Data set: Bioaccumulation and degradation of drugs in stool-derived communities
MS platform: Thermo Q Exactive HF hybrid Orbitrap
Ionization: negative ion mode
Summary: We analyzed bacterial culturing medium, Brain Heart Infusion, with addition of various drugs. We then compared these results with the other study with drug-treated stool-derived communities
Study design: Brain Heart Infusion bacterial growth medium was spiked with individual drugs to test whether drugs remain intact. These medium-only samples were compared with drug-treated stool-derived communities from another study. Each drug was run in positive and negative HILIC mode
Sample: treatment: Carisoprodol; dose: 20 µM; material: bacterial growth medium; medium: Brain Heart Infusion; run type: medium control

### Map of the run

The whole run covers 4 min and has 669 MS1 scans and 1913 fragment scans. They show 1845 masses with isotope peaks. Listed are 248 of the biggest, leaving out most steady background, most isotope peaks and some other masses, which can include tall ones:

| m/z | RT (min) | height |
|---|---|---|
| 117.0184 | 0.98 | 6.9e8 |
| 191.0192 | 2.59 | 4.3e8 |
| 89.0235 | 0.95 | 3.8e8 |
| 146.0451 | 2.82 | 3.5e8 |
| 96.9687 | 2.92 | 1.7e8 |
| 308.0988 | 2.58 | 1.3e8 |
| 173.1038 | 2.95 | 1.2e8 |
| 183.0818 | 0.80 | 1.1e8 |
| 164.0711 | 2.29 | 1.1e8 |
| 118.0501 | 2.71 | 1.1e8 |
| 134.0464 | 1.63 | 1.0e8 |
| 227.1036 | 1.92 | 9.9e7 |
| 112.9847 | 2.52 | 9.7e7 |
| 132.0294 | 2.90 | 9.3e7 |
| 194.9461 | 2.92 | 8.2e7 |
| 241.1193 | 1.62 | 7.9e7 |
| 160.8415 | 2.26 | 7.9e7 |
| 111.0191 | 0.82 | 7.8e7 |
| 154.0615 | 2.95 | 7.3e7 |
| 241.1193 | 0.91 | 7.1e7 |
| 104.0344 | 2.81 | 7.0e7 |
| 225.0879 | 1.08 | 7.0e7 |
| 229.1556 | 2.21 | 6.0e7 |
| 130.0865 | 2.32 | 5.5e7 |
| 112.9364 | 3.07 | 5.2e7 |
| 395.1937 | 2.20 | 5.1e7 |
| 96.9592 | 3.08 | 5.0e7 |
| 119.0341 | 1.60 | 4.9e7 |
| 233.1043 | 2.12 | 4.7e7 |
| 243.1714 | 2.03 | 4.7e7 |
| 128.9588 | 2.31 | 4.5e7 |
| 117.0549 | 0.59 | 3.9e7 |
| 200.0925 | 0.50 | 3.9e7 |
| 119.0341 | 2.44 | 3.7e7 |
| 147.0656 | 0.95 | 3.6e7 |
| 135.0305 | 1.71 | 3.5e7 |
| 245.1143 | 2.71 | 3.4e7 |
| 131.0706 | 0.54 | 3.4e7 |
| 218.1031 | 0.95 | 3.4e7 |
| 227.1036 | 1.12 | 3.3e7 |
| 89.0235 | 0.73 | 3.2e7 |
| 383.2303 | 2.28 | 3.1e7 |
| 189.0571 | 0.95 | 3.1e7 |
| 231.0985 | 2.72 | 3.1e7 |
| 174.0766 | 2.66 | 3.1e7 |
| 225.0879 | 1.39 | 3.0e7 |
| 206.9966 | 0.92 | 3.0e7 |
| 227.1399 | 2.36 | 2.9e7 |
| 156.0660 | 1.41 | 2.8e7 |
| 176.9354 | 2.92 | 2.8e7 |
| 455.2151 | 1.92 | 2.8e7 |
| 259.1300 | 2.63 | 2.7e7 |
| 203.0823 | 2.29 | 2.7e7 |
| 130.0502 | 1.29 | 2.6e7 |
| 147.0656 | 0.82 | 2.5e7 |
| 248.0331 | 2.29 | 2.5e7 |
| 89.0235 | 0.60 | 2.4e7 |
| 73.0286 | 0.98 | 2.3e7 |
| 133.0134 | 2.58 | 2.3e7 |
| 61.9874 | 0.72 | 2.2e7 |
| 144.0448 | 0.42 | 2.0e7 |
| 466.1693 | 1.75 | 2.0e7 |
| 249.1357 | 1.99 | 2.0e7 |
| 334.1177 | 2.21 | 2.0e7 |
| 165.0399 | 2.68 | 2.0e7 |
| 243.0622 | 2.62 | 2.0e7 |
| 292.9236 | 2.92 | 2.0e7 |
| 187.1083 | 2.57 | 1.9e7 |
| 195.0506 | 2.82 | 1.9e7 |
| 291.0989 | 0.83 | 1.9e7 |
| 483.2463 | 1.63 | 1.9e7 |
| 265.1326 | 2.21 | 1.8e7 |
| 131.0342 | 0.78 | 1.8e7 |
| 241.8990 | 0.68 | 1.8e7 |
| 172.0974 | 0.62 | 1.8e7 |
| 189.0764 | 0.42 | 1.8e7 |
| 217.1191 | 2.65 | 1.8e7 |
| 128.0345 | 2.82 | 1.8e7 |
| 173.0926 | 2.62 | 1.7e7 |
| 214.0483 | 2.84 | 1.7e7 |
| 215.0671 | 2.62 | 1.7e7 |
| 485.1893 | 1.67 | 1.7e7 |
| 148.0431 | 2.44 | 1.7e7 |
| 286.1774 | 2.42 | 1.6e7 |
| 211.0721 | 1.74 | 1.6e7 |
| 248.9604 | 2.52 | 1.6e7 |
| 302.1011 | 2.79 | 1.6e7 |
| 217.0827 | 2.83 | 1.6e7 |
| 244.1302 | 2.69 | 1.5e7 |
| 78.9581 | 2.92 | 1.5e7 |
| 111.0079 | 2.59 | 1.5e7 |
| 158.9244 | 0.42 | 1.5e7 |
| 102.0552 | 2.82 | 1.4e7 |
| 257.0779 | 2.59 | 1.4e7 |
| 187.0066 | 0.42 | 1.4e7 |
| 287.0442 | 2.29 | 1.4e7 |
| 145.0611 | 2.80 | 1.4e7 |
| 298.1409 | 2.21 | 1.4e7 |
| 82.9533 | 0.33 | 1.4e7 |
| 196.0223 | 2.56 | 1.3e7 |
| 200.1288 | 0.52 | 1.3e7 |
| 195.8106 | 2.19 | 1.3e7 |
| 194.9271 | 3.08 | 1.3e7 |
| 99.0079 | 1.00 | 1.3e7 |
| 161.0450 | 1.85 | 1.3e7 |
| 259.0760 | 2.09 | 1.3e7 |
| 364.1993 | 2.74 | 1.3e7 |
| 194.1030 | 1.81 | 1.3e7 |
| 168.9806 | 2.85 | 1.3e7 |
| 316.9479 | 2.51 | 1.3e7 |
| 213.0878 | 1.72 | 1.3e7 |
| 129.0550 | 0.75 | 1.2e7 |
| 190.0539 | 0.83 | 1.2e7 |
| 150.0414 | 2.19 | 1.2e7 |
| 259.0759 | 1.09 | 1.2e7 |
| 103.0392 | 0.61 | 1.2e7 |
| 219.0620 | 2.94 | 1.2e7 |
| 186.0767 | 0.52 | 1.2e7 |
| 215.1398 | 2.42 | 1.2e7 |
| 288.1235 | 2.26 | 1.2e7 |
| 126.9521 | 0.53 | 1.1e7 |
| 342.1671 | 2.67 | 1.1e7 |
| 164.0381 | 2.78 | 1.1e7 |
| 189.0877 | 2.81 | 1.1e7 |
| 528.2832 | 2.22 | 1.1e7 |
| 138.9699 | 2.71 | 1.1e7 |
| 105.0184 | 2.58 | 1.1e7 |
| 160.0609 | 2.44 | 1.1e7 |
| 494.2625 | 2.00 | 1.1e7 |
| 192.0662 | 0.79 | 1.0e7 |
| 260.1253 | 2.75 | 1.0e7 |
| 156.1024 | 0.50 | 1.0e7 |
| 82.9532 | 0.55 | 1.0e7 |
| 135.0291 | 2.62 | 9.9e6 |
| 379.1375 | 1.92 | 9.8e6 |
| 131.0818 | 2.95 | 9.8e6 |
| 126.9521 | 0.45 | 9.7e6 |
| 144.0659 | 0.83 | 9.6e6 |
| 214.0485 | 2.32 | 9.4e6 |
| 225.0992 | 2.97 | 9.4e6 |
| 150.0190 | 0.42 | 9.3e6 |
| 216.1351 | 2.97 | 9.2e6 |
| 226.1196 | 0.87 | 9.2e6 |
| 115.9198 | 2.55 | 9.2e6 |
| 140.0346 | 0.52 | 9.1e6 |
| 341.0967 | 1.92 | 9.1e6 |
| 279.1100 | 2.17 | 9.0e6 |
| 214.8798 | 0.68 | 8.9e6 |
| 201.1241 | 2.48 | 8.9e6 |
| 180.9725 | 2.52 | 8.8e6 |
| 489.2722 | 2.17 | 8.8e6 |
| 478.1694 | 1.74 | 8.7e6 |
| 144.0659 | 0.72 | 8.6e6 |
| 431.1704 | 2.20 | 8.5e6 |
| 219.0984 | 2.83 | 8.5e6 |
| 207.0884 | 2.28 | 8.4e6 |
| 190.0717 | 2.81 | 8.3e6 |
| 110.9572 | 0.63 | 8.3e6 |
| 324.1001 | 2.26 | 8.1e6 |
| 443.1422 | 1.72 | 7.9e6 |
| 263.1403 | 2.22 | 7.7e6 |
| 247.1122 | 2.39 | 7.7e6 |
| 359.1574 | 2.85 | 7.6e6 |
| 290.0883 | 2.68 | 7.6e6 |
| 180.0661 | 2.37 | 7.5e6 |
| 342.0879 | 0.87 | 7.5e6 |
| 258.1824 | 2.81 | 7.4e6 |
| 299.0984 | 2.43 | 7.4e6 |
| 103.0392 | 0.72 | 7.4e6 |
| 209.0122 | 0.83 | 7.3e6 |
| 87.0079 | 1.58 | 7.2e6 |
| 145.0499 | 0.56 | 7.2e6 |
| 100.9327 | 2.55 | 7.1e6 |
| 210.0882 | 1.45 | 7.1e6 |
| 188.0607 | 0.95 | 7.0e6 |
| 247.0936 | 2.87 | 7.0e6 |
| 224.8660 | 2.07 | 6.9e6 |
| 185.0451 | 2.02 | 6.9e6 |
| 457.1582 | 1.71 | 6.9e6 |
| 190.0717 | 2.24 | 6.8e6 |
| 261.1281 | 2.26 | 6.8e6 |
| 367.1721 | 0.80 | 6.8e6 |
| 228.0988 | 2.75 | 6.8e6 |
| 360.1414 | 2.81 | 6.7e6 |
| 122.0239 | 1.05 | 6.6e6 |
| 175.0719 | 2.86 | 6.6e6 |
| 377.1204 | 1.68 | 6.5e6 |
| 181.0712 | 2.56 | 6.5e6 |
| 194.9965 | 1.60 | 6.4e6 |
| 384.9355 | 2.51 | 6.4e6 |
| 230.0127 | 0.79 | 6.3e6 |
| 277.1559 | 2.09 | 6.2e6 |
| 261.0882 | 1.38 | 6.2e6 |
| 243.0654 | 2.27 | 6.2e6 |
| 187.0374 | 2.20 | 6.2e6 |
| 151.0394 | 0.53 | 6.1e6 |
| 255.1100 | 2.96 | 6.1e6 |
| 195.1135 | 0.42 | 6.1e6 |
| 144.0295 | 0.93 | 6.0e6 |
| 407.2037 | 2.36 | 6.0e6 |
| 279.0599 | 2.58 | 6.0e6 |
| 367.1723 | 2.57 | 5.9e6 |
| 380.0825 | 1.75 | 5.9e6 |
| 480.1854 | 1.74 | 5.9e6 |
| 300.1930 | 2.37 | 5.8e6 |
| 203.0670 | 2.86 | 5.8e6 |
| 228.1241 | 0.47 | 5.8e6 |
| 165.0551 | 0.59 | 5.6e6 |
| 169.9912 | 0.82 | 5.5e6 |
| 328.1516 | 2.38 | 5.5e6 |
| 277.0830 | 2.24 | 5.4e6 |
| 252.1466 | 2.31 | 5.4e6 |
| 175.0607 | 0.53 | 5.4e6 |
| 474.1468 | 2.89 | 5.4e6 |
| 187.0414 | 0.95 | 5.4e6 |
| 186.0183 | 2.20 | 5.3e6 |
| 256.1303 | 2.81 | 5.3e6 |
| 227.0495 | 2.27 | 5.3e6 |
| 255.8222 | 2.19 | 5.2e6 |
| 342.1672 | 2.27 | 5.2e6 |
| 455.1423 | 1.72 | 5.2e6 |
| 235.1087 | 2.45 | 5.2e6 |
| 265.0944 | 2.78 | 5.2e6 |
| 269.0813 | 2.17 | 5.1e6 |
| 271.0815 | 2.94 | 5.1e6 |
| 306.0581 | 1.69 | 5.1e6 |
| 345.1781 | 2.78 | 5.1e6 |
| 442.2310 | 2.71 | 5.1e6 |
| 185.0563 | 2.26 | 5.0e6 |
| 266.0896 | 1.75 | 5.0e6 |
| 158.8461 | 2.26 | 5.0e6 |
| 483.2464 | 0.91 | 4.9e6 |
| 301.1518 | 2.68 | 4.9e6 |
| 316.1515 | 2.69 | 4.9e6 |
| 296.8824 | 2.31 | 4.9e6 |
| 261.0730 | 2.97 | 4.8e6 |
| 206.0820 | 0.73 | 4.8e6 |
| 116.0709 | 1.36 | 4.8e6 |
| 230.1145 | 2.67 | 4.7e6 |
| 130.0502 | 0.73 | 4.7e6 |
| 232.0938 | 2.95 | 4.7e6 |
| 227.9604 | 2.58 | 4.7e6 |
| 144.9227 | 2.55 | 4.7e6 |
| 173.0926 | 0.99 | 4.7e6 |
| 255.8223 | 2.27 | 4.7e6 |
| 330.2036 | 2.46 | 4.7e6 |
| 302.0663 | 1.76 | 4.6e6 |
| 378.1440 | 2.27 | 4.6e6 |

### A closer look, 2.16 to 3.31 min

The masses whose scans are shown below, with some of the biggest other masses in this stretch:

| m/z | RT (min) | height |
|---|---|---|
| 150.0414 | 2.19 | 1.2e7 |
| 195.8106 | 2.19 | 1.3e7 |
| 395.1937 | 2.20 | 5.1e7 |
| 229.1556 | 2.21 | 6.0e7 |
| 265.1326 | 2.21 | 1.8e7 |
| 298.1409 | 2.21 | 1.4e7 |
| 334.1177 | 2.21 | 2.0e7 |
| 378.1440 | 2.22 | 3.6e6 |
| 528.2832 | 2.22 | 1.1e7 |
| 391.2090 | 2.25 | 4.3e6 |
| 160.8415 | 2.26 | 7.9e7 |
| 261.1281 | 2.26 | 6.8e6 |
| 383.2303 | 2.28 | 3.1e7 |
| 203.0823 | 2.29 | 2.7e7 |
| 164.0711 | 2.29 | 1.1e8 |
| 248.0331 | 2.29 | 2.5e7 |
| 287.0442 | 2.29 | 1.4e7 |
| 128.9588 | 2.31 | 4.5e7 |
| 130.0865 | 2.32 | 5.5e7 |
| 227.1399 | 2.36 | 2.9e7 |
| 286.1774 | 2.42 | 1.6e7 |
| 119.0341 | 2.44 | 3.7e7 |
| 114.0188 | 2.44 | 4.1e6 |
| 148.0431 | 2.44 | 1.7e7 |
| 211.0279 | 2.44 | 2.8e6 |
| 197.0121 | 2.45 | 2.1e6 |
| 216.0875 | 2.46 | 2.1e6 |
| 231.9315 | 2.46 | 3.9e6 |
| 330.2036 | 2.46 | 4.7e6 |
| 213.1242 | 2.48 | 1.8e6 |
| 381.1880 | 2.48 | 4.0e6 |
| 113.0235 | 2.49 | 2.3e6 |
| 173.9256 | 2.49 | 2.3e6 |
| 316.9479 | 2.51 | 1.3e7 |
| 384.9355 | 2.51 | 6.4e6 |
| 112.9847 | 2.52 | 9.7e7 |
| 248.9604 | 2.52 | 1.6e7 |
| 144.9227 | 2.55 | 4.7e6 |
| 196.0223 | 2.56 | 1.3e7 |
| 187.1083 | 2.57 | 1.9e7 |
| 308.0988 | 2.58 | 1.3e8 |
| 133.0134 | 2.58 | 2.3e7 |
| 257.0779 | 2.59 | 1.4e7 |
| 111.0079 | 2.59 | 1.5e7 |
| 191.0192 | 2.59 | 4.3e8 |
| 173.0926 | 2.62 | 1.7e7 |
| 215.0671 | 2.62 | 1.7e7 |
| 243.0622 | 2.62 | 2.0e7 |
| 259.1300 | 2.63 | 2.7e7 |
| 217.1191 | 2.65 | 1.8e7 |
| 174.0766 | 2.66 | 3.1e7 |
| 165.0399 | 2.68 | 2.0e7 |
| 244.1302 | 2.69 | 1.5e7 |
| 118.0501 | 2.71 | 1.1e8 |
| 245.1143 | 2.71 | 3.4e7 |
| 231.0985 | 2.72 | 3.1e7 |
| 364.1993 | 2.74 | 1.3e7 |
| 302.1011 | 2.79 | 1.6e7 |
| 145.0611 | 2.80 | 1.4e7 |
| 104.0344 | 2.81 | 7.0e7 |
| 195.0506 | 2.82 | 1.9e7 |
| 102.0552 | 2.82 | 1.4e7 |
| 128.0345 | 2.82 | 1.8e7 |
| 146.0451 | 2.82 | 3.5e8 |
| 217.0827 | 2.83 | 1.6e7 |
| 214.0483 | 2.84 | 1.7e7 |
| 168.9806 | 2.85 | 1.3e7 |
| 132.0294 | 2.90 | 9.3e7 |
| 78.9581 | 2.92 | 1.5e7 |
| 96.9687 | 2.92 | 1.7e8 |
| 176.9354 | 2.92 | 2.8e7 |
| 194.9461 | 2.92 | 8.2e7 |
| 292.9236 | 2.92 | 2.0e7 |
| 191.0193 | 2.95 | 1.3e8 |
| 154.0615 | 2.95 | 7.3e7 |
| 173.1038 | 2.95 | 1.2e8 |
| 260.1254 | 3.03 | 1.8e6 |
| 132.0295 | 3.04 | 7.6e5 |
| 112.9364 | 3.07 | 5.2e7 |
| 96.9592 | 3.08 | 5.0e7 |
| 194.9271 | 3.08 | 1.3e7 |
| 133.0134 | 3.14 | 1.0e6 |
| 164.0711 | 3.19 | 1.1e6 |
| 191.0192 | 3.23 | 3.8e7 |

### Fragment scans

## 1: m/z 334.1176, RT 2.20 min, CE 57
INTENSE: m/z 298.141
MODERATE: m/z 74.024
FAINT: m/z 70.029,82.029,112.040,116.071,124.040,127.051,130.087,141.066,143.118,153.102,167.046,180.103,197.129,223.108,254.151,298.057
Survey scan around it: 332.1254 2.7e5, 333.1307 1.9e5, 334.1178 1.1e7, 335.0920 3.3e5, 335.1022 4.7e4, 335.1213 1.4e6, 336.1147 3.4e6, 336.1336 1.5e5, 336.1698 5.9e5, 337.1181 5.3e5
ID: Ion C13H21ClN3O5-, likely [M+Cl]- of C13H21N3O5; structure open.
Chance of each structure for C13H21N3O5 [M+Cl]-: CC(C)CC(NC(=O)C1CCC(=O)N1)C(=O)NCC(=O)O (in silico) (14%) | CCC(C)C(NC(=O)C1CCC(=O)N1)C(=O)NCC(=O)O (in silico) (5%) | none of these (81%)
Assigned peaks: m/z 298.141 C13H20N3O5- (HCl lost) | m/z 254.151 C12H20N3O3- (CHClO2 lost) | m/z 143.118 C7H15N2O- (C6H6ClNO4 lost) | m/z 141.066 C6H9N2O2- (C7H12ClNO3 lost) | m/z 130.087 C6H12NO2- | m/z 127.051 C5H7N2O2- | m/z 116.071 C5H10NO2- | m/z 82.029 C4H4NO- | m/z 74.024 C2H4NO2-

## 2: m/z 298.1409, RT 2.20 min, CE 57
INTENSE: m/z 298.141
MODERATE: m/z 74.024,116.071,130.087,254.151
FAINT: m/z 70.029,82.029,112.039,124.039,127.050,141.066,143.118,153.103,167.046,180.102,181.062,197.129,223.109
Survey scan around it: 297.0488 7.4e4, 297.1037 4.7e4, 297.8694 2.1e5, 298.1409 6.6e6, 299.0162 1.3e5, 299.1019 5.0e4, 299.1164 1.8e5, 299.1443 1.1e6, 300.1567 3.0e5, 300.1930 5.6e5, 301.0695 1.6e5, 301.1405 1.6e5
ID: Comes out with scan 1, and together they fit one molecule, C13H21N3O5, as [M+Cl]- there and [M-H]- here. So this ion is probably C13H20N3O5-.
Assigned peaks: m/z 298.141 C13H20N3O5- precursor | m/z 254.151 C12H20N3O3- (CO2 lost) | m/z 223.109 C11H15N2O3- (C2H5NO2 lost) | m/z 197.129 C10H17N2O2- (C3H3NO3 lost) | m/z 181.062 C8H9N2O3- (C5H11NO2 lost) | m/z 180.102 C10H14NO2- (C3H6N2O3 lost) | m/z 167.046 C7H7N2O3- (C6H13NO2 lost) | m/z 153.103 C8H13N2O- (C5H7NO4 lost) | m/z 143.118 C7H15N2O- (C6H5NO4 lost) | m/z 141.066 C6H9N2O2- (C7H11NO3 lost) | m/z 130.087 C6H12NO2- (C7H8N2O3 lost) | m/z 127.050 C5H7N2O2- (C8H13NO3 lost) | m/z 124.039 C6H6NO2- (C7H14N2O3 lost) | m/z 116.071 C5H10NO2- (C8H10N2O3 lost) | m/z 112.039 C5H6NO2- (C8H14N2O3 lost) | m/z 82.029 C4H4NO- | m/z 74.024 C2H4NO2- | m/z 70.029 C3H4NO-

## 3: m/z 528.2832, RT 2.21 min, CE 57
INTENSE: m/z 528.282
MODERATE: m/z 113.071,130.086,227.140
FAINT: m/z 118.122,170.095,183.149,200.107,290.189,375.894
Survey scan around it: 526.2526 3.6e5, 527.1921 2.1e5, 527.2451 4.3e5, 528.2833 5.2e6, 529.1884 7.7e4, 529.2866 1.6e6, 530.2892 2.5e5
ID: Ion C27H38N5O6-, likely [M-H]- of C27H39N5O6; structure open. Likely class: Polypeptides. This scan alone may not settle the call.
Chance of each structure for C27H39N5O6 [M-H]-: CC(C)CC(NC(=O)C1CCCN1C(=O)C(Cc1ccccc1)NC(=O)C1CCCN1C(=O)CN)C(=O)O (15%) | CCC(C)C(NC(=O)C1CCCN1C(=O)C(Cc1ccccc1)NC(=O)C1CCCN1C(=O)CN)C(=O)O (8%) | none of these (77%)
Assigned peaks: m/z 528.282 C27H38N5O6- precursor | m/z 290.189 C21H24N- | m/z 227.140 C11H19N2O3- | m/z 200.107 C13H14NO- | m/z 183.149 C10H19N2O- | m/z 130.086 C6H12NO2- | m/z 113.071 C5H9N2O-

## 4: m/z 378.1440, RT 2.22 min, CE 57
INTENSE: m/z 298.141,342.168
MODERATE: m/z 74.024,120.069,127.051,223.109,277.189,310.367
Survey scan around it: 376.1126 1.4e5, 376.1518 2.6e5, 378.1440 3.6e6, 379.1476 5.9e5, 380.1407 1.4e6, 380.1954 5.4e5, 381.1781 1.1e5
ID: Composition C15H25ClN3O6-; not identified further. Another ion of the same compound would help confirm this.

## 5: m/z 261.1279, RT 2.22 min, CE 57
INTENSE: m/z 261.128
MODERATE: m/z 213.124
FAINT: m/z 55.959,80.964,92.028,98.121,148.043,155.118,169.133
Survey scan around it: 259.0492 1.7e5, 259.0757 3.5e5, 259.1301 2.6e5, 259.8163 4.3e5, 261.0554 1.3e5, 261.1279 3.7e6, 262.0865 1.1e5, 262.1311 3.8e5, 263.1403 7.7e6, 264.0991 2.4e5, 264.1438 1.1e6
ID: Tentatively Leu-met, CSCCC(NC(=O)C(N)CC(C)C)C(=O)O or a related isomer (C11H22N2O3S, [M-H]-). Likely class: Carboxylic acids and derivatives.
Chance of each structure for C11H22N2O3S [M-H]-: H-Ile-Met-OH, CCC(C)C(N)C(=O)NC(CCSC)C(=O)O (18%) | Leu-met, CSCCC(NC(=O)C(N)CC(C)C)C(=O)O (18%) | none of these (64%)
Assigned peaks: m/z 261.128 C11H21N2O3S- precursor | m/z 213.124 C10H17N2O3- (CH4S lost) | m/z 169.133 C9H17N2O- (C2H4O2S lost) | m/z 155.118 C8H15N2O- (C3H6O2S lost) | m/z 148.043 C5H10NO2S- (C6H11NO lost) | m/z 80.964 HO3S- (C11H20N2 lost)

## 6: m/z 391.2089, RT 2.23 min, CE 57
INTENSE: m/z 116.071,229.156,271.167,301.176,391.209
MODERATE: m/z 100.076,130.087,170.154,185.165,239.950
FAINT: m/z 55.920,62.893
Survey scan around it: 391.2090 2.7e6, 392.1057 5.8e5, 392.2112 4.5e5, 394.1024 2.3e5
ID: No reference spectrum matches. Formula candidates: C17H31N2O8- 0.44. Mass differences fit C6H10O5 to 229.156.

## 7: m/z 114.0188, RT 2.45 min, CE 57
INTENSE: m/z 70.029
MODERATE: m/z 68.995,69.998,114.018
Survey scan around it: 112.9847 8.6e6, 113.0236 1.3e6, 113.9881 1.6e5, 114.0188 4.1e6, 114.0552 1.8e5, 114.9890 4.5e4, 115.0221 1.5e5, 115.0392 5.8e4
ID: Ion C4H4NO3-, likely [M-H]- of C4H5NO3; structure open.
Chance of each structure for C4H5NO3 [M-H]-: Maleamic acid, NC(=O)C=CC(=O)O (37%) | 4-hydroxyiminobut-2-enoic acid, O=C(O)C=CC=NO (5%) | 4-oxoazetidine-2-carboxylic acid, O=C1CC(C(=O)O)N1 (5%) | none of these (53%)
Assigned peaks: m/z 114.018 C4H4NO3- precursor | m/z 70.029 C3H4NO- (CO2 lost)

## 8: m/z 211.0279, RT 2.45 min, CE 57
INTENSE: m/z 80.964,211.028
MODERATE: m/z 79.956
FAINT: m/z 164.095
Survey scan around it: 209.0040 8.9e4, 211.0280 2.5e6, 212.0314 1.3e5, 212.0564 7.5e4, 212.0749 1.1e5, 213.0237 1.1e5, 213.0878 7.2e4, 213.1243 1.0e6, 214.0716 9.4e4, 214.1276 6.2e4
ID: Ion C6H11O6S-, likely [M-H]- of C6H12O6S; structure open.
Assigned peaks: m/z 211.028 C6H11O6S- precursor | m/z 80.964 HO3S- (C6H10O3 lost)

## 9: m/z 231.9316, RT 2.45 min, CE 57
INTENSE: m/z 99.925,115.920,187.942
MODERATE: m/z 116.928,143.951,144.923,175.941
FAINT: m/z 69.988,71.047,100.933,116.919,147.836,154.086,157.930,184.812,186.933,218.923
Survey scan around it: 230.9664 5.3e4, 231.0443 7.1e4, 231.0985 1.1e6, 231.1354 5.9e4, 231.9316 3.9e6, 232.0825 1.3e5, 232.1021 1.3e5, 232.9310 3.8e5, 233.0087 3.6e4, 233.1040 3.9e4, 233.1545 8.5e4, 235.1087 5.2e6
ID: Reads as inorganic or metal-containing ion.

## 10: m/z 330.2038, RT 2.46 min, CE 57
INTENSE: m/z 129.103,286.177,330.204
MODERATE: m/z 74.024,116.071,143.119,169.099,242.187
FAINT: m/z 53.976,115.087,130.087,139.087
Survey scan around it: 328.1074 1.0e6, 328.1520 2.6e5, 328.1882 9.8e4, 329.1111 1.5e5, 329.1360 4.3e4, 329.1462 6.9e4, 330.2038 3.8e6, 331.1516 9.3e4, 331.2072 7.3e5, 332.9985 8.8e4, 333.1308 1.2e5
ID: Ion C15H28N3O5-, likely [M-H]- of C15H29N3O5; structure open.
Chance of each structure for C15H29N3O5 [M-H]-: Leu-Thr-Val, CC(C)CC(N)C(=O)NC(C(=O)NC(C(=O)O)C(C)C)C(C)O (15%) | Ile-Thr-Val, CCC(C)C(N)C(=O)NC(C(=O)NC(C(=O)O)C(C)C)C(C)O (11%) | none of these (74%)
Assigned peaks: m/z 330.204 C15H28N3O5- precursor | m/z 242.187 C12H24N3O2- (C3H4O3 lost) | m/z 169.099 C8H13N2O2- (C7H15NO3 lost) | m/z 143.119 C7H15N2O- (C8H13NO4 lost) | m/z 129.103 C6H13N2O- | m/z 116.071 C5H10NO2- | m/z 115.087 C5H11N2O- | m/z 74.024 C2H4NO2-

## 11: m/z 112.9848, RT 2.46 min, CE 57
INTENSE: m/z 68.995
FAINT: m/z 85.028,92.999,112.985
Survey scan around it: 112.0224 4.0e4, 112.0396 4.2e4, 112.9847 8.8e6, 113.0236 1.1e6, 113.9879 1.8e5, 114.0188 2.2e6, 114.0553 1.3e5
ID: [M-H]- of C2HF3O2, probably Trifluoroacetic acid, O=C(O)C(F)(F)F.
Chance of each structure for C2HF3O2 [M-H]-: Trifluoroacetic acid, O=C(O)C(F)(F)F (77%) | none of these (23%)
Assigned peaks: m/z 112.985 C2F3O2- precursor | m/z 68.995 CF3- (CO2 lost)

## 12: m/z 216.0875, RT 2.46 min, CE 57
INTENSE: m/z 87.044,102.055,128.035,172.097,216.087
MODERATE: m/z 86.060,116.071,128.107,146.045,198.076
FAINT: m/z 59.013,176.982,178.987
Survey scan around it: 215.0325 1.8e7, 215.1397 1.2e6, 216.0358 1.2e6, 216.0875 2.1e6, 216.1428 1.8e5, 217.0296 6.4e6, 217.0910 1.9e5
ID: [M-H]- of C9H15NO5, probably 2-(butanoylamino)pentanedioic acid, CCCC(=O)NC(CCC(=O)O)C(=O)O. Likely class: Carboxylic acids and derivatives.
Chance of each structure for C9H15NO5 [M-H]-: 2-(butanoylamino)pentanedioic acid, CCCC(=O)NC(CCC(=O)O)C(=O)O (72%) | 2-(2-methylpropanoylamino)pentanedioic acid, CC(C)C(=O)NC(CCC(=O)O)C(=O)O (in silico) (5%) | none of these (23%)
Assigned peaks: m/z 216.087 C9H14NO5- precursor | m/z 198.076 C9H12NO4- (H2O lost) | m/z 172.097 C8H14NO3- (CO2 lost) | m/z 146.045 C5H8NO4- from *NC(CCC(=O)O)C(=O)O | m/z 128.107 C7H14NO- (C2O4 lost) | m/z 128.035 C5H6NO3- (C4H8O2 lost) | m/z 116.071 C5H10NO2- (C4H4O3 lost) | m/z 102.055 C4H8NO2- (C5H6O3 lost) | m/z 87.044 C4H7O2- (C5H7NO3 lost) | m/z 86.060 C4H8NO- from *NC(=O)CCC | m/z 59.013 C2H3O2- acetate or sugar cross-ring ion

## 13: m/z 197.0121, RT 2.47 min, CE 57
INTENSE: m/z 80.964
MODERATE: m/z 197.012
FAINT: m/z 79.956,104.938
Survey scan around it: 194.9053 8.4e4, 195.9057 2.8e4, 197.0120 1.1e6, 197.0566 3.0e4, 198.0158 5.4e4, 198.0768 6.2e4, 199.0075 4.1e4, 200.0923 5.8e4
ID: Ion C5H9O6S-, likely [M-H]- of C5H10O6S; structure open.
Assigned peaks: m/z 197.012 C5H9O6S- precursor | m/z 80.964 HO3S- (C5H8O3 lost)

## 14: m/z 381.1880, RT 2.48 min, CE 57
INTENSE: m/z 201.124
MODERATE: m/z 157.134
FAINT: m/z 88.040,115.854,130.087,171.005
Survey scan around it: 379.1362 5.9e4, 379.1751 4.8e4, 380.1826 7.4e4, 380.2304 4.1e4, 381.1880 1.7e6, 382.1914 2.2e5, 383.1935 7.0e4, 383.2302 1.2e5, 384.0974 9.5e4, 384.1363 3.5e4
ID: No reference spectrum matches. Formula candidates: C15H29N2O9- 0.36. Mass differences fit C6H12O6 to 201.124.

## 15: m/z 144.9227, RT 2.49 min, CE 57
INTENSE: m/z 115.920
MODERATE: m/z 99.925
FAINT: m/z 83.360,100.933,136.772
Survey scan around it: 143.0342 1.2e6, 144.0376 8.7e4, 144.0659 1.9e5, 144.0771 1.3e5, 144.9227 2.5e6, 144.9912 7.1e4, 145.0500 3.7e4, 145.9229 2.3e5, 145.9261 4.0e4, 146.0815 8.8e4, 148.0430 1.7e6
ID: Probably not a sample metabolite as such: iron adduct ion, FeC2HO4-.

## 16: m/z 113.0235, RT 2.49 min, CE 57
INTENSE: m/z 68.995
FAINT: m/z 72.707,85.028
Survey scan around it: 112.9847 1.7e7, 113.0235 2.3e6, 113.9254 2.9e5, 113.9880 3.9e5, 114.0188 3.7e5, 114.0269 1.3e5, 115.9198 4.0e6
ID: Ion C5H5O3-, likely [M-H]- of C5H6O3; structure open. Much of the strong signal is not assigned to this ion. The spectrum may be mixed.

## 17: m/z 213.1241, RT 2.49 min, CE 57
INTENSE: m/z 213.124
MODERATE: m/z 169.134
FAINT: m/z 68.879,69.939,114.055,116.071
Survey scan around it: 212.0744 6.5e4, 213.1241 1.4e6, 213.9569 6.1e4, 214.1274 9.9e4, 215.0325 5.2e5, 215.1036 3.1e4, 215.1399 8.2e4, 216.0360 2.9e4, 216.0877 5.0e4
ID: Ion C10H17N2O3-, likely [M-H]- of C10H18N2O3; structure open.
Chance of each structure for C10H18N2O3 [M-H]-: H-Pro-Val-OH, CC(C)C(NC(=O)C1CCCN1)C(=O)O (28%) | Dethiobiotin, CC1NC(=O)NC1CCCCCC(=O)O (9%) | Valylproline, CC(C)C(N)C(=O)N1CCCC1C(=O)O (9%) | none of these (54%)
Assigned peaks: m/z 213.124 C10H17N2O3- precursor | m/z 169.134 C9H17N2O- (CO2 lost) | m/z 116.071 C5H10NO2- (C5H7NO lost) | m/z 114.055 C5H8NO2- (C5H9NO lost)

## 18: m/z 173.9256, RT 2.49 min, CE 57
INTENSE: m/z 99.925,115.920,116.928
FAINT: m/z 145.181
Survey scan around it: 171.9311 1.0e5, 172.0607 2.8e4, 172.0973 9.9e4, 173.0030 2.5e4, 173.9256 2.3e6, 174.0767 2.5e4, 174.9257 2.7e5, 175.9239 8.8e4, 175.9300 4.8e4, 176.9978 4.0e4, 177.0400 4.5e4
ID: Reads as metal adduct ion.

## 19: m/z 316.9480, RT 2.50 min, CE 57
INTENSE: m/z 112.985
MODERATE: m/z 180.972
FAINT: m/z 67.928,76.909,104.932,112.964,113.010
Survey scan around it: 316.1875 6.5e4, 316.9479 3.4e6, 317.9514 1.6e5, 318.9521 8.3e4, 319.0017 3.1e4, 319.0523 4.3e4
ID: Probably not a sample metabolite as such: salt cluster ion, C5H5O10Na4-.

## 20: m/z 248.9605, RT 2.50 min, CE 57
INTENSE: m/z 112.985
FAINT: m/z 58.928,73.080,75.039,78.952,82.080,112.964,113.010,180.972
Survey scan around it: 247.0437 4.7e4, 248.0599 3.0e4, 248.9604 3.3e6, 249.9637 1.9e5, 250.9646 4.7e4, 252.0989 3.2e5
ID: Probably not a sample metabolite as such: salt cluster ion, C4O4F6Na-.

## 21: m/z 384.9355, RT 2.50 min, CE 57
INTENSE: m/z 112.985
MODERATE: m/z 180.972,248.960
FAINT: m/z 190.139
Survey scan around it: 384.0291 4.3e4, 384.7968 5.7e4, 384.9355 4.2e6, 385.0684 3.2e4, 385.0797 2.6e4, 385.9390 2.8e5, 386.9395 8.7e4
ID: Probably not a sample metabolite as such: salt cluster ion, C6O6F9Na2-.

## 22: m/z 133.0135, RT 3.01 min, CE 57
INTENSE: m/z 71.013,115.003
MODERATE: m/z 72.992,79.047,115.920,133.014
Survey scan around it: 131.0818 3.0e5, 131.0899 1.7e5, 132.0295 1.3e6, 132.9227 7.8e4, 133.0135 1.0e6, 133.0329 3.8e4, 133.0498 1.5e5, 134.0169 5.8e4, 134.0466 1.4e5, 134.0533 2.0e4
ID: Composition C4H5O5-; not identified further.
Assigned peaks: m/z 133.014 C4H5O5- precursor | m/z 115.003 C4H3O4- (H2O lost) | m/z 72.992 C2HO3- (C2H4O2 lost) | m/z 71.013 C3H3O2- (CH2O3 lost)

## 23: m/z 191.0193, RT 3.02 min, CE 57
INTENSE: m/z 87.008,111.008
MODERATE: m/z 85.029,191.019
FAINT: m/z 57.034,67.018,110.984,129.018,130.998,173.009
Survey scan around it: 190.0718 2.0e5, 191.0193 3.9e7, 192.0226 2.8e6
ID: Putatively Citric acid (C6H8O7, [M-H]-): O=C(O)CC(O)(CC(=O)O)C(=O)O.
Assigned peaks: m/z 191.019 C6H7O7- precursor | m/z 173.009 C6H5O6- (H2O lost) | m/z 130.998 C4H3O5- from *C(O)(CC(=O)O)C(=O)O | m/z 129.018 C5H5O4- (CH2O3 lost) | m/z 111.008 C5H3O3- (CH4O4 lost) | m/z 87.008 C3H3O3- (C3H4O4 lost) | m/z 85.029 C4H5O2- (C2H2O5 lost) | m/z 67.018 C4H3O- (C2H4O6 lost) | m/z 57.034 C3H5O- (C3H2O6 lost)

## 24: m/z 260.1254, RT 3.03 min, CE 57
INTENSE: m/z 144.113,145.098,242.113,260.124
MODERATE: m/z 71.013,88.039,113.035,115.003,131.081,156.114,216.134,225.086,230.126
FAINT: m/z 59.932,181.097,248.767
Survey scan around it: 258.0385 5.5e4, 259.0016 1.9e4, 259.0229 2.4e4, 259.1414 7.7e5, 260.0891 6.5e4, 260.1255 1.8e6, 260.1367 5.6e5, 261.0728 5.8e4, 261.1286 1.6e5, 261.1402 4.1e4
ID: Ion C10H18N3O5-, likely [M-H]- of C10H19N3O5; structure open. Likely class: Carboxylic acids and derivatives.
Assigned peaks: m/z 260.124 C10H18N3O5- precursor | m/z 242.113 C10H16N3O4- (H2O lost) | m/z 225.086 C10H13N2O4- (H2O + NH3 lost) | m/z 216.134 C9H18N3O3- (CO2 lost) | m/z 181.097 C9H13N2O2- (CH5NO3 lost) | m/z 156.114 C7H14N3O- (C3H4O4 lost) | m/z 145.098 C6H13N2O2- (C4H5NO3 lost) | m/z 144.113 C6H14N3O- (C4H4O4 lost) | m/z 131.081 C5H11N2O2- (C5H7NO3 lost) | m/z 115.003 C4H3O4- (C6H15N3O lost) | m/z 113.035 C4H5N2O2- (C6H13NO3 lost) | m/z 88.039 C3H6NO2- (C7H12N2O3 lost) | m/z 71.013 C3H3O2- (C7H15N3O3 lost)

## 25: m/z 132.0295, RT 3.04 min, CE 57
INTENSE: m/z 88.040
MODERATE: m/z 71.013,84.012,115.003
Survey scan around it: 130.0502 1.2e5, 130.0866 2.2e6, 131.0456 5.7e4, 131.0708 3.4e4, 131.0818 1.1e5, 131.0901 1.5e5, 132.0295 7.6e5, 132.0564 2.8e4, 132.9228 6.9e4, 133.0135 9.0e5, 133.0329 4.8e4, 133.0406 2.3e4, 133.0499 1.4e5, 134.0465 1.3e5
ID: Composition C4H6NO4-; not identified further. Likely class: Carboxylic acids and derivatives. Possibly formed in the source.
Assigned peaks: m/z 115.003 C4H3O4- (NH3 lost) | m/z 88.040 C3H6NO2- (CO2 lost) | m/z 71.013 C3H3O2- (CH3NO2 lost)

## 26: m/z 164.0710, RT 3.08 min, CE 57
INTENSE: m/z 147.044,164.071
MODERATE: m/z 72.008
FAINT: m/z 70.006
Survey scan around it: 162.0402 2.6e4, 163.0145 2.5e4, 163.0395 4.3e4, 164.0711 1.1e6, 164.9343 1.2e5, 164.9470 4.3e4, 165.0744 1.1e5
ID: Ion C9H10NO2-, likely [M-H]- of C9H11NO2; structure open.
Chance of each structure for C9H11NO2 [M-H]-: Phenylalanine, NC(Cc1ccccc1)C(=O)O (36%) | none of these (64%)
Assigned peaks: m/z 164.071 C9H10NO2- precursor | m/z 147.044 C9H7O2- (NH3 lost) | m/z 72.008 C2H2NO2- (C7H8 lost)

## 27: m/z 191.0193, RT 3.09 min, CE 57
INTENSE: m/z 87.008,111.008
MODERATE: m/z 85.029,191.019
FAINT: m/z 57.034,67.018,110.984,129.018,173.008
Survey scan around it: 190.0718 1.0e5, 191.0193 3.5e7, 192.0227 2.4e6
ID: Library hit: Citric acid; C6H8O7; [M-H]-; O=C(O)CC(O)(CC(=O)O)C(=O)O.
Assigned peaks: m/z 191.019 C6H7O7- precursor | m/z 173.008 C6H5O6- (H2O lost) | m/z 129.018 C5H5O4- (CH2O3 lost) | m/z 111.008 C5H3O3- (CH4O4 lost) | m/z 87.008 C3H3O3- (C3H4O4 lost) | m/z 85.029 C4H5O2- (C2H2O5 lost) | m/z 57.034 C3H5O- (C3H2O6 lost)

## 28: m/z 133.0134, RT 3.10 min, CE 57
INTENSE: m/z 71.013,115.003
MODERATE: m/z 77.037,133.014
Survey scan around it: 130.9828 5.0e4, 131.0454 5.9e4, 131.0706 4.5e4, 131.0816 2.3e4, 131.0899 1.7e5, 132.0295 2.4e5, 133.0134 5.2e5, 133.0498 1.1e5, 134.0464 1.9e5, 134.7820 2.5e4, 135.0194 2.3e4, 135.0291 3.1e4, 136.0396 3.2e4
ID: Composition C4H5O5-; not identified further.
Assigned peaks: m/z 133.014 C4H5O5- precursor | m/z 115.003 C4H3O4- (H2O lost) | m/z 71.013 C3H3O2- (CH2O3 lost)

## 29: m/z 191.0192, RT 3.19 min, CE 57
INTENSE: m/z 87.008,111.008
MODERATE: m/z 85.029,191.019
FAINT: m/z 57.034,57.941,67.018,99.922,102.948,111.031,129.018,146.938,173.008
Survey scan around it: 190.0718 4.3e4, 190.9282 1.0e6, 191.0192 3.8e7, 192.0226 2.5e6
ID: Citric acid, C6H8O7, [M-H]-, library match (level 2). SMILES C(C(=O)O)C(O)(CC(=O)O)C(=O)O.
Assigned peaks: m/z 191.019 C6H7O7- precursor | m/z 173.008 C6H5O6- (H2O lost) | m/z 129.018 C5H5O4- (CH2O3 lost) | m/z 111.008 C5H3O3- (CH4O4 lost) | m/z 87.008 C3H3O3- (C3H4O4 lost) | m/z 85.029 C4H5O2- (C2H2O5 lost) | m/z 57.034 C3H5O- (C3H2O6 lost)

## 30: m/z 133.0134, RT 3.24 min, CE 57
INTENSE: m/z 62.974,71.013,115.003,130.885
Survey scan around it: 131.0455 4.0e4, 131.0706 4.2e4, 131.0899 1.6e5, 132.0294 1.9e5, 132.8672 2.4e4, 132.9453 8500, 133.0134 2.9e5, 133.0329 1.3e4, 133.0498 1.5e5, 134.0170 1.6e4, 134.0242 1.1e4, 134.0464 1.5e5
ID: Composition C4H5O5-; not identified further.
Assigned peaks: m/z 115.003 C4H3O4- (H2O lost) | m/z 71.013 C3H3O2- (CH2O3 lost)

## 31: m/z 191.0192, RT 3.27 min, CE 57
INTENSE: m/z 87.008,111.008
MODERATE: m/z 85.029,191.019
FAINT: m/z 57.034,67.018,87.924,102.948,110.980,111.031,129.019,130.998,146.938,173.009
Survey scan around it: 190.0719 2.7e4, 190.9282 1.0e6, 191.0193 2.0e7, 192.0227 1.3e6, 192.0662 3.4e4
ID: [M-H]- of Citric acid (C6H8O7); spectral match. O=C(O)CC(O)(CC(=O)O)C(=O)O. Compound class: Organic acids and derivatives > Carboxylic acids and derivatives.
Assigned peaks: m/z 191.019 C6H7O7- precursor | m/z 173.009 C6H5O6- (H2O lost) | m/z 129.019 C5H5O4- (CH2O3 lost) | m/z 111.008 C5H3O3- (CH4O4 lost) | m/z 87.008 C3H3O3- (C3H4O4 lost) | m/z 85.029 C4H5O2- (C2H2O5 lost) | m/z 57.034 C3H5O- (C3H2O6 lost)

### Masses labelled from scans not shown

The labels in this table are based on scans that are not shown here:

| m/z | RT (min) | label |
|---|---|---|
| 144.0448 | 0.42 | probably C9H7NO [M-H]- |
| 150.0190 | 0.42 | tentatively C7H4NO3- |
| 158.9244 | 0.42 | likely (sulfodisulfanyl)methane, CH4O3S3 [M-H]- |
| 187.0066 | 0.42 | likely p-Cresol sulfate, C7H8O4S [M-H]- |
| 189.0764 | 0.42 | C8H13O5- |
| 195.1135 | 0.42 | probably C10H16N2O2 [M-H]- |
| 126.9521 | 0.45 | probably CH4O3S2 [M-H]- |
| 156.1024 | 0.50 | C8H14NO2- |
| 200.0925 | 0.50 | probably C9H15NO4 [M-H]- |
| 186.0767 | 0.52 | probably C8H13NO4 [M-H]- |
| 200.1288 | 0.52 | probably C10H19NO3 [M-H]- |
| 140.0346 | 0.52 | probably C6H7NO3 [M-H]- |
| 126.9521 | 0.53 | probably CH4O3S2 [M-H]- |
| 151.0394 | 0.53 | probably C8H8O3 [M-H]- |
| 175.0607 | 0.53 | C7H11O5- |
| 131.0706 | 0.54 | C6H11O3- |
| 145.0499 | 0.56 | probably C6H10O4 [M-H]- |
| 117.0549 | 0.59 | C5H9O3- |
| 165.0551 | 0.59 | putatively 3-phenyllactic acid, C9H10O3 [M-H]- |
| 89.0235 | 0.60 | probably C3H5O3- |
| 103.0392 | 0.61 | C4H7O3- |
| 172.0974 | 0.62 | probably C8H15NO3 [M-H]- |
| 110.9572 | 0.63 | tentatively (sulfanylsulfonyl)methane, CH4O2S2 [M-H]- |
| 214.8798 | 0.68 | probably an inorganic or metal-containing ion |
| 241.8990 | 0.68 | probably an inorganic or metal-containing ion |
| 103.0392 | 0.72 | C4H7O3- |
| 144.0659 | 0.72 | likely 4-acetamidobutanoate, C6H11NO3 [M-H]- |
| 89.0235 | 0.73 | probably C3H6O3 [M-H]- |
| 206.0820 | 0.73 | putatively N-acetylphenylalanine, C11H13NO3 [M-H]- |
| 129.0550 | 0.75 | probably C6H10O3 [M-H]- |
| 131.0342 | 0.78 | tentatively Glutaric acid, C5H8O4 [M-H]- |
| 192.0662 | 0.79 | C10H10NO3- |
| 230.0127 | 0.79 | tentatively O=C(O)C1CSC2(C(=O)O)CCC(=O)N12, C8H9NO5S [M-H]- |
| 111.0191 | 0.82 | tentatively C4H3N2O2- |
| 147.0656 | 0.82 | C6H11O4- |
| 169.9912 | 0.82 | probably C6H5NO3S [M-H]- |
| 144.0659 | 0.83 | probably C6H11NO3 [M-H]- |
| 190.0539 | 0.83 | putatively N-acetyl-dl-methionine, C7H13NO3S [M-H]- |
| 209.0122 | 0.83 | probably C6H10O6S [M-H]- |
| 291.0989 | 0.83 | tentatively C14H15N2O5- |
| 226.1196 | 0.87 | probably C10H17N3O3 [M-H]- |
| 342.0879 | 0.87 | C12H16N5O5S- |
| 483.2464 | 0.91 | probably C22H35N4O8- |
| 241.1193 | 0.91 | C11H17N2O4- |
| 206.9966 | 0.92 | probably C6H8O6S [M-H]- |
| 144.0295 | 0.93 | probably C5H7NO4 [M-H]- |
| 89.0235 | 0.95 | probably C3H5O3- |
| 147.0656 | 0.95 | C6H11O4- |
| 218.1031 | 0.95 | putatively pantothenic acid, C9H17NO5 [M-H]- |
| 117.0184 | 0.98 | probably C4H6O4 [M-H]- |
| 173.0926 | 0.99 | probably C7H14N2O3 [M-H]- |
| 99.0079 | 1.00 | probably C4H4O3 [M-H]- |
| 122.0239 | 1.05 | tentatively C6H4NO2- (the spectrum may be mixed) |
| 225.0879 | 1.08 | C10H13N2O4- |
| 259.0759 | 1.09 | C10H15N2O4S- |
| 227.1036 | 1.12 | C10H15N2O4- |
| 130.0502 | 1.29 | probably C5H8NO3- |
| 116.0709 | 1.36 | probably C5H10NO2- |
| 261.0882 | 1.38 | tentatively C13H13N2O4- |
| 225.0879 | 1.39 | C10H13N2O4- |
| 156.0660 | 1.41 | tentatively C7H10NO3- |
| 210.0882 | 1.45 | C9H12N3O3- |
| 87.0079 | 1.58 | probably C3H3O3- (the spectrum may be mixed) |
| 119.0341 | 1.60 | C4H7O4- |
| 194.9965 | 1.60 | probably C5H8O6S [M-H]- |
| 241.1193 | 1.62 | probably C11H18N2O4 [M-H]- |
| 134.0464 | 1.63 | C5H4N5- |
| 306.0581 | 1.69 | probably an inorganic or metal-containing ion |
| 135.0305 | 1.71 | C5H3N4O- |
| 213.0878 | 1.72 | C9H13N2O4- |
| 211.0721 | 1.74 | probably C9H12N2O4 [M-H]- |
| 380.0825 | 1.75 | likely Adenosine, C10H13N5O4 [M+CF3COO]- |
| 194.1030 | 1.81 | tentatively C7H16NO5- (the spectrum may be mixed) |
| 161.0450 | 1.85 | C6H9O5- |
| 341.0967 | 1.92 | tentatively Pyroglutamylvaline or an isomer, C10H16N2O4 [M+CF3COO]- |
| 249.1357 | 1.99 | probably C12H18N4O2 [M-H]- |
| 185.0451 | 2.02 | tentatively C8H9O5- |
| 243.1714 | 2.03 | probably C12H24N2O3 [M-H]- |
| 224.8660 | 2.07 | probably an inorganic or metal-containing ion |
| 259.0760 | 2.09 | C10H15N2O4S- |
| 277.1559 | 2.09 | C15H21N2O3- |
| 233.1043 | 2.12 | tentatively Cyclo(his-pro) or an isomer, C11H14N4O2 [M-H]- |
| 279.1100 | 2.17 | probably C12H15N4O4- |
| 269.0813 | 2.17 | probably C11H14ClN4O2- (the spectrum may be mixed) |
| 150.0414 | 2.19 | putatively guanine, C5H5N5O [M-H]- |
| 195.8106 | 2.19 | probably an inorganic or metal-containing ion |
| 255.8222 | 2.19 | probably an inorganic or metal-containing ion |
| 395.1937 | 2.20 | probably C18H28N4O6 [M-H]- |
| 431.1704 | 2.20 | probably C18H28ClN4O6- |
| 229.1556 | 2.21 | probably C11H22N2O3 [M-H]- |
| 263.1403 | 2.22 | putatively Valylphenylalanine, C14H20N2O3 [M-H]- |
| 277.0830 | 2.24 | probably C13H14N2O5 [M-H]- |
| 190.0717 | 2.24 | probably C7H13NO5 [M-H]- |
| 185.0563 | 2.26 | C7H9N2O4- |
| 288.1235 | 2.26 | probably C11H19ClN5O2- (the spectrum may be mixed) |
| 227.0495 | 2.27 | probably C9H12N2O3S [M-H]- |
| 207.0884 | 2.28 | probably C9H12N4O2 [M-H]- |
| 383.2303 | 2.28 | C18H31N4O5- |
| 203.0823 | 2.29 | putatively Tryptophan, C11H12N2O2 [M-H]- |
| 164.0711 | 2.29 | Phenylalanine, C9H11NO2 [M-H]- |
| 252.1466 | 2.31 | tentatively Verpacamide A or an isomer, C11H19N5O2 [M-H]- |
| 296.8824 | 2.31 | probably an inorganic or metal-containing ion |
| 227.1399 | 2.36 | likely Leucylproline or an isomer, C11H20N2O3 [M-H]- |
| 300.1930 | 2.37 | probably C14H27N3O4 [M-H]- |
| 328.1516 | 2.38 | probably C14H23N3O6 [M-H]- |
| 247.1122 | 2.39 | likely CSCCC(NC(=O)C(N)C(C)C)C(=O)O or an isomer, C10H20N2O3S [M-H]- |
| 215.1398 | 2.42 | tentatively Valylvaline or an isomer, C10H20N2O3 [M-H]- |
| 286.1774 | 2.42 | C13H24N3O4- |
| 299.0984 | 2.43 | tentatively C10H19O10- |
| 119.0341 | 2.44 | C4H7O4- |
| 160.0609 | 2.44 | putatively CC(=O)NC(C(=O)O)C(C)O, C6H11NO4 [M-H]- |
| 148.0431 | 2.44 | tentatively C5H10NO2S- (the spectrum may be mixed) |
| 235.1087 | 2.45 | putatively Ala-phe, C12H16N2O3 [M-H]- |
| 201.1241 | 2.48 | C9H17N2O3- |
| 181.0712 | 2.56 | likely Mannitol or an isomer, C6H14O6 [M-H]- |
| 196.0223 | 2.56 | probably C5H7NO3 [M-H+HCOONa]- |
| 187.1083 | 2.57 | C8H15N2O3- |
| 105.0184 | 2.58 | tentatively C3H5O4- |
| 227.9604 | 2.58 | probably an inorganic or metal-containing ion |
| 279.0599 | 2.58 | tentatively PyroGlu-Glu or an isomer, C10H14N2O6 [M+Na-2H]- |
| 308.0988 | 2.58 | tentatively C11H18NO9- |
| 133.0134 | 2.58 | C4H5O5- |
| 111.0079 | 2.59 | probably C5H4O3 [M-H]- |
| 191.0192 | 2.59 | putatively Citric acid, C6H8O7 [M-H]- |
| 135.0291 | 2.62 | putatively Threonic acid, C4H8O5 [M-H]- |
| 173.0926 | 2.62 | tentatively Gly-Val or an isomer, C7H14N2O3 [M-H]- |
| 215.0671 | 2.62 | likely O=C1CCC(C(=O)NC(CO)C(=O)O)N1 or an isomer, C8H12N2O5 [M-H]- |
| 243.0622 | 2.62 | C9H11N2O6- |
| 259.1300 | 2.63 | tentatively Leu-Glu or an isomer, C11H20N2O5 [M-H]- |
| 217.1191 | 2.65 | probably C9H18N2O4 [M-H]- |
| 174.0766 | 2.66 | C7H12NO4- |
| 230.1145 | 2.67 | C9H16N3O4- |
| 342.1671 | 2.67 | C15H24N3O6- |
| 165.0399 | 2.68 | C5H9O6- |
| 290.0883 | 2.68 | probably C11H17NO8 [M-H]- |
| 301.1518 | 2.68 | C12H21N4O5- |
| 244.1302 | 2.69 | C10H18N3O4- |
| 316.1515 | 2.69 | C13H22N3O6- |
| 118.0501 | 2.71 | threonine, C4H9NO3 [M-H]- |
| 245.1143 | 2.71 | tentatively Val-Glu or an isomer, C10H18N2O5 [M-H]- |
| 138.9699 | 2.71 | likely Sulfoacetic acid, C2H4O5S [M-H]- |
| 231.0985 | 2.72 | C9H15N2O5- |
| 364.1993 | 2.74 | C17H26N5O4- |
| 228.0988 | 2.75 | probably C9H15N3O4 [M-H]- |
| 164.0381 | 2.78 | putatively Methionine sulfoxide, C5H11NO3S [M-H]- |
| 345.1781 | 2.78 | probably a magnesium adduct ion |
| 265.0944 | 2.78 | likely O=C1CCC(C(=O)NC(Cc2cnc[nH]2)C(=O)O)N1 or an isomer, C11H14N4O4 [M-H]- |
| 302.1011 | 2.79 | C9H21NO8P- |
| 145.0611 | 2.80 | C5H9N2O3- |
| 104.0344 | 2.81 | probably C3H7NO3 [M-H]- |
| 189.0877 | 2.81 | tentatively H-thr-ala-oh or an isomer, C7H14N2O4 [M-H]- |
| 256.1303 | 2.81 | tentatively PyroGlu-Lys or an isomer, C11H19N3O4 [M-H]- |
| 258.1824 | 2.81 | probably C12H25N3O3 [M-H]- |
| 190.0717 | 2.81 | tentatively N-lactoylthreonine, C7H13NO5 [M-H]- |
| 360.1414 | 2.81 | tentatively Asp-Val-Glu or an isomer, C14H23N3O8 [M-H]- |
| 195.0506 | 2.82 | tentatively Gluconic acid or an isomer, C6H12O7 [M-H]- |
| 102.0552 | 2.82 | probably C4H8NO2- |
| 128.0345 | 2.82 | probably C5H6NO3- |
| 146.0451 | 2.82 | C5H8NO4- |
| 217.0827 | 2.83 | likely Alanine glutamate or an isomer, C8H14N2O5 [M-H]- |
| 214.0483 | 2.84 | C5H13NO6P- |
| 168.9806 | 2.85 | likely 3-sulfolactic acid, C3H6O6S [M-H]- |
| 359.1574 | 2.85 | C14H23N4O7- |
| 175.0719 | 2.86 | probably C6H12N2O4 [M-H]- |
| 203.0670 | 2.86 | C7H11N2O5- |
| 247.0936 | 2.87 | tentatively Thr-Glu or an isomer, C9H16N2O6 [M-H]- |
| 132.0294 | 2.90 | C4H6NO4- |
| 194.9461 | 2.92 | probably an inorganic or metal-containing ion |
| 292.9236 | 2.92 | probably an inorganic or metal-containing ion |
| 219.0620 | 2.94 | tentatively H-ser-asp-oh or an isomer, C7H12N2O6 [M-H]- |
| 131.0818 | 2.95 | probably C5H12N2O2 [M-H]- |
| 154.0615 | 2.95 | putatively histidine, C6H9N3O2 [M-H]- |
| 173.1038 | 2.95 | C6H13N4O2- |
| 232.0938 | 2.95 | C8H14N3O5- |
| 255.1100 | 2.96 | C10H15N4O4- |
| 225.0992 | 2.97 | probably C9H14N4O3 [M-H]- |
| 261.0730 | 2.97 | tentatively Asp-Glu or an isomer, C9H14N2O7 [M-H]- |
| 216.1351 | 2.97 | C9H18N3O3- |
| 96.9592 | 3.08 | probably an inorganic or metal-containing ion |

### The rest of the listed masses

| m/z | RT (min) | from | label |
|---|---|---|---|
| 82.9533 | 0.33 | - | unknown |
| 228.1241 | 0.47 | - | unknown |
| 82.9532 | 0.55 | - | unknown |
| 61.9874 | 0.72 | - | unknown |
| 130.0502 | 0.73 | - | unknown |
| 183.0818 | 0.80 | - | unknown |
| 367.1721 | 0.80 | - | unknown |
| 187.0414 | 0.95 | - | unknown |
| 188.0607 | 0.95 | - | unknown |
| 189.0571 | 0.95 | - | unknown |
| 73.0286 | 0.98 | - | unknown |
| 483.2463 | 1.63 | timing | probably [2M-H]- of the molecule that gives 241.1193 (C11H18N2O4) |
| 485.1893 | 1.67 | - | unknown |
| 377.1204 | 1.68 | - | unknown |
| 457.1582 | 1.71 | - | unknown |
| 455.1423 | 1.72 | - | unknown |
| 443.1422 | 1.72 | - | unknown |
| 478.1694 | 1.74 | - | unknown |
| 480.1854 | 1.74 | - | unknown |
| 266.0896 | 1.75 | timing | probably [M-H]- of the molecule that gives 380.0825 (likely Adenosine) |
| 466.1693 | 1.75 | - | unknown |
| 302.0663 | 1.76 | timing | probably [M+Cl]- of the molecule that gives 380.0825 (likely Adenosine) |
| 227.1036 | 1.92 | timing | probably [M-H]- of the molecule that gives 341.0967 (tentatively Pyroglutamylvaline or an isomer) |
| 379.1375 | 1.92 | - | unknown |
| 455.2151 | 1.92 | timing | probably [2M-H]- of the molecule that gives 341.0967 (tentatively Pyroglutamylvaline or an isomer) |
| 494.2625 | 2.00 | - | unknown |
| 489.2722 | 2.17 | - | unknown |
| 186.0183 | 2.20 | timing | probably [M+Cl]- of the molecule that gives 150.0414 (putatively guanine) |
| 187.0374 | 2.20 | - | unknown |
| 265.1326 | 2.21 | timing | probably [M+Cl]- of the molecule that gives 229.1556 (C11H22N2O3) |
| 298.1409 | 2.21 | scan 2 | probably C13H21N3O5 [M-H]- |
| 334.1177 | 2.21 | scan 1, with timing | probably [M+Cl]- of the molecule that gives 298.1409 (C13H21N3O5) |
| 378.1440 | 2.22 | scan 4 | probably C15H25ClN3O6- |
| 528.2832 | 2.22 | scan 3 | probably C27H39N5O6 [M-H]- |
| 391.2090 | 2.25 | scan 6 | unknown |
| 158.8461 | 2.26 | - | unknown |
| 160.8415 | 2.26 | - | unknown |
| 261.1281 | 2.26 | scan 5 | tentatively Leu-met or an isomer, C11H22N2O3S [M-H]- |
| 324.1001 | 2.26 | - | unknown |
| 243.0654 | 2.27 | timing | probably [M+Cl]- of the molecule that gives 207.0884 (C9H12N4O2) |
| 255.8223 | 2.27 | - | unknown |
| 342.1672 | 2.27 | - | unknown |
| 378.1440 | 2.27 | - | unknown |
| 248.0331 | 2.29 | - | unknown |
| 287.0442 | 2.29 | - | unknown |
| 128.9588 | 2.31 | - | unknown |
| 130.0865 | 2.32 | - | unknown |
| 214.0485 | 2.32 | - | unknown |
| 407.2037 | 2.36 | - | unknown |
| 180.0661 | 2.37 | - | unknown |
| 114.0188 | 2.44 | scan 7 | probably C4H5NO3 [M-H]- |
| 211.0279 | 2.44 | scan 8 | probably C6H12O6S [M-H]- |
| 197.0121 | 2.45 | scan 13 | probably C5H10O6S [M-H]- |
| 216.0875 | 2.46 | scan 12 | likely 2-(butanoylamino)pentanedioic acid, C9H15NO5 [M-H]- |
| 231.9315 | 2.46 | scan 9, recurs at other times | probably an inorganic or metal-containing ion (perhaps background, or a peak's tail) |
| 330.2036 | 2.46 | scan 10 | probably C15H29N3O5 [M-H]- |
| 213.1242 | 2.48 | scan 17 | probably C10H18N2O3 [M-H]- |
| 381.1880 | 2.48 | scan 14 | unknown |
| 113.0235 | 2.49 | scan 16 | probably C5H6O3 [M-H]- (the spectrum may be mixed) |
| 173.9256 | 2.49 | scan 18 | probably a metal adduct ion |
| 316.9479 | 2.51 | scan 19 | probably a salt cluster ion |
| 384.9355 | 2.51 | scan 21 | probably a salt cluster ion |
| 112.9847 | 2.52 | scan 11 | likely Trifluoroacetic acid, C2HF3O2 [M-H]-, usually a lab contaminant |
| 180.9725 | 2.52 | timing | probably [M-H+HCOONa]- of the molecule that gives 112.9847 (likely Trifluoroacetic acid), usually a lab contaminant |
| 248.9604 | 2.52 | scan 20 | probably a salt cluster ion |
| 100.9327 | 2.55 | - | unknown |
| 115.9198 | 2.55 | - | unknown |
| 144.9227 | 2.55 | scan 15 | probably an iron adduct ion |
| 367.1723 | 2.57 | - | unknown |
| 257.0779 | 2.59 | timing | probably [M-H]- of the molecule that gives 279.0599 (tentatively PyroGlu-Glu or an isomer) |
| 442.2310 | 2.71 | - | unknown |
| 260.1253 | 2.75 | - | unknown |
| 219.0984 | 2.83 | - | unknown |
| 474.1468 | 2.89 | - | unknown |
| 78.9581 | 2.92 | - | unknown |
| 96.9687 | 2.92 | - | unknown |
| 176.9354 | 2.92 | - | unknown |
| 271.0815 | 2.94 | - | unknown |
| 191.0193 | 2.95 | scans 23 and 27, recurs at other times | putatively Citric acid, C6H8O7 [M-H]- (perhaps background, or a peak's tail) |
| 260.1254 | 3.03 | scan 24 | probably C10H19N3O5 [M-H]- |
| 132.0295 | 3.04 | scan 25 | C4H6NO4- |
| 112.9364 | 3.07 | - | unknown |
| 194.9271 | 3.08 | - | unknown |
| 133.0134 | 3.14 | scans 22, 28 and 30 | C4H5O5- |
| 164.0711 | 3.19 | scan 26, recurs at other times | probably C9H11NO2 [M-H]- (perhaps background, or a peak's tail) |
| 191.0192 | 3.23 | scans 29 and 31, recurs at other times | putatively Citric acid, C6H8O7 [M-H]- (perhaps background, or a peak's tail) |

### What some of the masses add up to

- At 1.62 min, 2 masses probably come from one molecule, C11H18N2O4: 241.1193 [M-H]- and 483.2463 [2M-H]-.
- At 1.75 min, 3 masses probably come from one molecule, likely Adenosine (C10H13N5O4): 380.0825 [M+CF3COO]-, 266.0896 [M-H]- and 302.0663 [M+Cl]-.
- At 1.92 min, 3 masses probably come from one molecule, tentatively Pyroglutamylvaline or an isomer (C10H16N2O4): 341.0967 [M+CF3COO]-, 227.1036 [M-H]- and 455.2151 [2M-H]-.
- At 2.19 min, 2 masses probably come from one molecule, putatively guanine (C5H5N5O): 150.0414 [M-H]- and 186.0183 [M+Cl]-.
- At 2.21 min, 2 masses probably come from one molecule, C13H21N3O5: 298.1409 [M-H]- and 334.1177 [M+Cl]-.
- At 2.21 min, 2 masses probably come from one molecule, C11H22N2O3: 229.1556 [M-H]- and 265.1326 [M+Cl]-.
- At 2.28 min, 2 masses probably come from one molecule, C9H12N4O2: 207.0884 [M-H]- and 243.0654 [M+Cl]-.
- At 2.52 min, 2 masses probably come from one molecule, likely Trifluoroacetic acid (C2HF3O2), usually a lab contaminant: 112.9847 [M-H]- and 180.9725 [M-H+HCOONa]-.
- At 2.58 min, 2 masses probably come from one molecule, tentatively PyroGlu-Glu or an isomer (C10H14N2O6): 279.0599 [M+Na-2H]- and 257.0779 [M-H]-.